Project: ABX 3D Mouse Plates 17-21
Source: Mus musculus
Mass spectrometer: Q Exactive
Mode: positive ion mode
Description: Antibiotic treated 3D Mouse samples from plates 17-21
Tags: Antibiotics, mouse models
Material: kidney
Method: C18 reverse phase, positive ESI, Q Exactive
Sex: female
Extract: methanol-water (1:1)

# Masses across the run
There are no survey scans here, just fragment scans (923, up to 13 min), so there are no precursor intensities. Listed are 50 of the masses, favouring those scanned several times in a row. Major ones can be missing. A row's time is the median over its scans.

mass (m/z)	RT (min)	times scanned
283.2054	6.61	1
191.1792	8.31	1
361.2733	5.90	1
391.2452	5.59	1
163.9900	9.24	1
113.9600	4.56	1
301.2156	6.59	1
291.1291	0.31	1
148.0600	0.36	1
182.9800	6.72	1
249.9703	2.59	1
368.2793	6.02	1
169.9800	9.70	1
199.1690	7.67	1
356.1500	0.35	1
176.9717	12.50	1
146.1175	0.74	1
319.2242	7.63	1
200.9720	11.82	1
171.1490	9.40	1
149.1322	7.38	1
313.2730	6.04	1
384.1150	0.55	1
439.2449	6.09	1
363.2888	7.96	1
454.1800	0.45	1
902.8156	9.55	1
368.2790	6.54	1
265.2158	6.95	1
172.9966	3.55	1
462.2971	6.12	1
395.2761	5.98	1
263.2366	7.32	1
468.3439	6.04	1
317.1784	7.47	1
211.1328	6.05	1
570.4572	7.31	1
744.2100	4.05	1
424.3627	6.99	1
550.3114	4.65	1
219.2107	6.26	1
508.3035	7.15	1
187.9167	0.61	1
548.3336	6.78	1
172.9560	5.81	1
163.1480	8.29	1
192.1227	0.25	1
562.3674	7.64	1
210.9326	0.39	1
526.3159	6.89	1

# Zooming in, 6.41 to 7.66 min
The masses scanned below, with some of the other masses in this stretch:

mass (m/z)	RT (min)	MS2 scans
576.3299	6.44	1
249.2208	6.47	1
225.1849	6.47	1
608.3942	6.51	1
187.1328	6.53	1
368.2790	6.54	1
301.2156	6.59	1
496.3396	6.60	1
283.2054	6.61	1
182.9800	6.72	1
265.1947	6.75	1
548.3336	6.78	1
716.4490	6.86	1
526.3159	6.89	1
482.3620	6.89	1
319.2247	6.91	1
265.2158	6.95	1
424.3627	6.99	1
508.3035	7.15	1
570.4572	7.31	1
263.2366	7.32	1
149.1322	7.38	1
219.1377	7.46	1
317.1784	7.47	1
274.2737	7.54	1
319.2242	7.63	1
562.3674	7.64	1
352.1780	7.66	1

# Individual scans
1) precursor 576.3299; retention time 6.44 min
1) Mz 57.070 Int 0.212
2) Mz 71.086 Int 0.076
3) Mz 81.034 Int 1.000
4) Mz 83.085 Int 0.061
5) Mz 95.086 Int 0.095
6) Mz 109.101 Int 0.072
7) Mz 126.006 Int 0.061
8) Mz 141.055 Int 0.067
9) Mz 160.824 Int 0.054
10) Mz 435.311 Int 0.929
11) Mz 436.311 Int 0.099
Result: Ion formula C28H51NO9P+; adduct and structure open. Estimated probability 0.90.
Peak formulas, by exact mass:
- 435.311 C26H43O5+ (loss of C2H8NO4P)
- 141.055 C7H9O3+
- 109.101 C8H13+
- 95.086 C7H11+
- 83.085 C6H11+
- 81.034 C5H5O+
- 71.086 C5H11+
- 57.070 C4H9+

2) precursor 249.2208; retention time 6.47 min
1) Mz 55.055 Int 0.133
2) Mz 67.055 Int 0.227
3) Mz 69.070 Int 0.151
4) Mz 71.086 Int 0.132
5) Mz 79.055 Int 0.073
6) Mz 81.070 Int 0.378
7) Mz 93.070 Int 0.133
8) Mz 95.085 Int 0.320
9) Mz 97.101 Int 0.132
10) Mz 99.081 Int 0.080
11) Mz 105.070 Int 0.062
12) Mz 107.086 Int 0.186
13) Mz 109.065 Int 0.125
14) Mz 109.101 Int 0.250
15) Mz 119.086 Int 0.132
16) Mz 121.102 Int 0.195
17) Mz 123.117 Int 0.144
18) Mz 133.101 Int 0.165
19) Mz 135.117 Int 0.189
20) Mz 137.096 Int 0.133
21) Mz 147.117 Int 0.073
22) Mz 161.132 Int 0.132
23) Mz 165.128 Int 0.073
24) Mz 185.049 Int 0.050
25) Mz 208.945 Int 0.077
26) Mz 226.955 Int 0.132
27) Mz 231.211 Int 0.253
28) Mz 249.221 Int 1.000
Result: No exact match. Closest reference: FA 16:1 ([M+H-H2O]+ 237.2213), shifted by +12.0000 (+C). Ion formula C17H29O+. The link is tentative.
Peak formulas, by exact mass:
- 249.221 C17H29O+ precursor
- 231.211 C17H27+ (loss of H2O)
- 165.128 C11H17O+ (loss of C6H12)
- 161.132 C12H17+ (loss of C5H12O)
- 147.117 C11H15+ (loss of C6H14O)
- 137.096 C9H13O+ (loss of C8H16)
- 135.117 C10H15+ (loss of C7H14O)
- 133.101 C10H13+ (loss of C7H16O)
- 123.117 C9H15+ (loss of C8H14O)
- 121.102 C9H13+ (loss of C8H16O)
- 119.086 C9H11+ (loss of C8H18O)
- 109.101 C8H13+ (loss of C9H16O)
- 109.065 C7H9O+ (loss of C10H20)
- 107.086 C8H11+ (loss of C9H18O)
- 105.070 C8H9+ (loss of C9H20O)
- 99.081 C6H11O+ (loss of C11H18)
- 97.101 C7H13+ (loss of C10H16O)
- 95.085 C7H11+ (loss of C10H18O)
- 93.070 C7H9+ (loss of C10H20O)
- 81.070 C6H9+ (loss of C11H20O)
- 79.055 C6H7+ (loss of C11H22O)
- 71.086 C5H11+ (loss of C12H18O)
- 69.070 C5H9+ (loss of C12H20O)
- 67.055 C5H7+ (loss of C12H22O)
- 55.055 C4H7+ (loss of C13H22O)

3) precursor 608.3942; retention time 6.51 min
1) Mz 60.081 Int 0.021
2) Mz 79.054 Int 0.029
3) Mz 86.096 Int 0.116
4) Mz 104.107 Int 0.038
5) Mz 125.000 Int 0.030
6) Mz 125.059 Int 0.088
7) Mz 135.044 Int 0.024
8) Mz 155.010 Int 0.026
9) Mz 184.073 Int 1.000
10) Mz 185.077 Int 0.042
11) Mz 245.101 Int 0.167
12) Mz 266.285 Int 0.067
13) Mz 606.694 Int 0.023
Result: By mass alone: 125.059 C7H9O2+, 86.096 C5H12N+. No formula scored well. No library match.

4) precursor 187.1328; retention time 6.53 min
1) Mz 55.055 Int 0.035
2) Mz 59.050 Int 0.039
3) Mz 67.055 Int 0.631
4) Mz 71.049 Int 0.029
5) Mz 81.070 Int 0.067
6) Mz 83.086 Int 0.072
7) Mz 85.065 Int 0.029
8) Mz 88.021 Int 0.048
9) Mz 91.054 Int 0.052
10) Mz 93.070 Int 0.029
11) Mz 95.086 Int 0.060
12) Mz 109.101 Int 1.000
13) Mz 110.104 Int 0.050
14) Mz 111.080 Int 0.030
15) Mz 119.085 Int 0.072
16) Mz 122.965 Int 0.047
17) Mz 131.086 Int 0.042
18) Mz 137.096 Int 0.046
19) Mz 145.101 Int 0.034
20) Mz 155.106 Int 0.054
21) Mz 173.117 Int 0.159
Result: C10H19O3+; most likely C10H18O3 as [M+H]+. No structure assigned. Estimated probability 0.99.
Peak formulas, by exact mass:
- 173.117 C9H17O3+ (loss of CH2)
- 155.106 C9H15O2+ (loss of CH4O)
- 137.096 C9H13O+
- 119.085 C9H11+
- 109.101 C8H13+ (loss of C2H6O3)
- 95.086 C7H11+ (loss of C3H8O3)
- 91.054 C7H7+
- 83.086 C6H11+ (loss of C4H8O3)
- 81.070 C6H9+ (loss of C4H10O3)
- 67.055 C5H7+ (loss of C5H12O3)
Possible structures for C10H18O3 [M+H]+ (probability):
- Methyl 9-oxononanoate, COC(=O)CCCCCCCC=O: 19%
- something else: 81%

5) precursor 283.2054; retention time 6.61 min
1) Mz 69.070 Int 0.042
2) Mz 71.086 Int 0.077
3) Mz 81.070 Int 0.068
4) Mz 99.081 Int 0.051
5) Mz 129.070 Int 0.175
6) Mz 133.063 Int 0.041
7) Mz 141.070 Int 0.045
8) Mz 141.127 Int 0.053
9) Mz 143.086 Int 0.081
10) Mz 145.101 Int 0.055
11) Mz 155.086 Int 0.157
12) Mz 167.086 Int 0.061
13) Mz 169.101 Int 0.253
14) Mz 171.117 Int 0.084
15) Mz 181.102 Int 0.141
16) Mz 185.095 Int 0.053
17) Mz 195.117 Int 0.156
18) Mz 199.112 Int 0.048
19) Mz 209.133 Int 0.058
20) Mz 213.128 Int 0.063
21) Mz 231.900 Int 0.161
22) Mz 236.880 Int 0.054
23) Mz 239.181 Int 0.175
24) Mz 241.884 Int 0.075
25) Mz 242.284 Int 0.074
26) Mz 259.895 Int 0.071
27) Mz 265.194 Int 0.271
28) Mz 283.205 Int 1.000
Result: Ion formula C20H27O+; adduct and structure open. Estimated probability 0.98.
Peak formulas, by exact mass:
- 283.205 C20H27O+ precursor
- 209.133 C16H17+ (loss of C4H10O)
- 199.112 C14H15O+ (loss of C6H12)
- 195.117 C15H15+ (loss of C5H12O)
- 185.095 C13H13O+ (loss of C7H14)
- 181.102 C14H13+ (loss of C6H14O)
- 171.117 C13H15+ (loss of C7H12O)
- 169.101 C13H13+ (loss of C7H14O)
- 167.086 C13H11+ (loss of C7H16O)
- 155.086 C12H11+ (loss of C8H16O)
- 145.101 C11H13+ (loss of C9H14O)
- 143.086 C11H11+ (loss of C9H16O)
- 141.127 C9H17O+ (loss of C11H10)
- 141.070 C11H9+ (loss of C9H18O)
- 129.070 C10H9+ (loss of C10H18O)
- 99.081 C6H11O+ (loss of C14H16)
- 81.070 C6H9+
- 71.086 C5H11+
- 69.070 C5H9+

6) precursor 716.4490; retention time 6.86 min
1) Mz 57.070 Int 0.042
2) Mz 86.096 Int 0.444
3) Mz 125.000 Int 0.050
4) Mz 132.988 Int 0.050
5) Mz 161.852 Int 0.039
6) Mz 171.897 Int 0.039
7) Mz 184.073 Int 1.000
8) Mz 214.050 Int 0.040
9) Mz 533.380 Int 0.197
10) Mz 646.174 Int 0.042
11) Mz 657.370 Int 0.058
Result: By mass alone: 86.096 C5H12N+. Ranked ion formulas (unconfirmed): C42H63NNaO7+ 0.12. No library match.

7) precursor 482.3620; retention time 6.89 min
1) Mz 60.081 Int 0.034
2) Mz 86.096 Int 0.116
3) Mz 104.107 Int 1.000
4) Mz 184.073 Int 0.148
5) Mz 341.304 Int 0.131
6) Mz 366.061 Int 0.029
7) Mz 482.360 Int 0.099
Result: Likely the lipid LPC O-16:0 (C24H52NO6P, [M+H]+). Estimated probability 0.83.
Peak formulas, by exact mass:
- 482.360 C24H53NO6P+ precursor
- 341.304 C21H41O3+
- 184.073 C5H15NO4P+
- 104.107 C5H14NO+
- 86.096 C5H12N+

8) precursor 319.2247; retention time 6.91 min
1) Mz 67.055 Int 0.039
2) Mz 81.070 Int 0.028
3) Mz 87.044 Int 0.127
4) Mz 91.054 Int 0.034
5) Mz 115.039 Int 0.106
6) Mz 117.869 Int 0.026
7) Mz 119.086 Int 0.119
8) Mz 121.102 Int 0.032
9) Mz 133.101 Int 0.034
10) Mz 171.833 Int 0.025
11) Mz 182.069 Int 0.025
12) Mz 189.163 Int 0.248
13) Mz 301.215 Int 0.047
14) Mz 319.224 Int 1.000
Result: Neutral losses: H2O to 301.215. By mass alone: 121.102 C9H13+, 119.086 C9H11+, 115.039 C5H7O3+, 91.054 C7H7+, 87.044 C4H7O2+, 81.070 C6H9+, 67.055 C5H7+. Ranked ion formulas (unconfirmed): C18H32NaO3+ 0.11. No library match.

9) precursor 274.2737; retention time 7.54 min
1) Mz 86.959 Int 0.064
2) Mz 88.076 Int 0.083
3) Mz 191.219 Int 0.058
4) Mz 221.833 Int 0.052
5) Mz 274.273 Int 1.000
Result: Ion formula C16H36NO2+; adduct and structure open.

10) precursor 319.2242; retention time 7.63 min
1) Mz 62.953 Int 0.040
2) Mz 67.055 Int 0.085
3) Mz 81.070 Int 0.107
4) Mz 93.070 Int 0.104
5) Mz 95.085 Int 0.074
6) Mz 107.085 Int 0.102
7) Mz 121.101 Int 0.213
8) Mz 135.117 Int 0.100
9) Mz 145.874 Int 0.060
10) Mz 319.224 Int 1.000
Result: Ion formula probably C18H32NaO3+. This ion alone may not settle the call. Estimated probability 0.78.
Peak formulas, by exact mass:
- 319.224 C18H32NaO3+ precursor
- 135.117 C10H15+ (loss of C8H17NaO3)
- 121.101 C9H13+ (loss of C9H19NaO3)
- 107.085 C8H11+
- 95.085 C7H11+
- 93.070 C7H9+
- 81.070 C6H9+
- 67.055 C5H7+

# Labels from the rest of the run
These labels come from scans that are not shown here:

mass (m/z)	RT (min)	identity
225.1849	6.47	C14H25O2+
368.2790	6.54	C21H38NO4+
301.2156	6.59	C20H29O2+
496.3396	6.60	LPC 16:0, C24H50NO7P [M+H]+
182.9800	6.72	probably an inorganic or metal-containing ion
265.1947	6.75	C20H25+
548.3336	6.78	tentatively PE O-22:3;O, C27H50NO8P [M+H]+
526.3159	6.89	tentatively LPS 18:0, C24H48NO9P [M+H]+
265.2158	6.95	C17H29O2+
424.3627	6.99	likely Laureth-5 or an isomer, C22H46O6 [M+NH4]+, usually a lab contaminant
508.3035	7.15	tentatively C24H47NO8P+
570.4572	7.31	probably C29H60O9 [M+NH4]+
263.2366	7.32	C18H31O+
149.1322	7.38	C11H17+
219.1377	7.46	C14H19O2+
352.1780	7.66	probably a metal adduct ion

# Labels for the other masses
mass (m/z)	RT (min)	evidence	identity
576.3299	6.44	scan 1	C28H51NO9P+
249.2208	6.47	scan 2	C17H29O+
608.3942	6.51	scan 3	unknown
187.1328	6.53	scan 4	probably C10H18O3 [M+H]+
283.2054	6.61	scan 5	C20H27O+
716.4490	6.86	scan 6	unknown
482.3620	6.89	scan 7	likely LPC O-16:0, C24H52NO6P [M+H]+
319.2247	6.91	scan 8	unknown
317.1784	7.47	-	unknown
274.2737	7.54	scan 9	probably C16H36NO2+
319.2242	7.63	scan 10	tentatively C18H32NaO3+
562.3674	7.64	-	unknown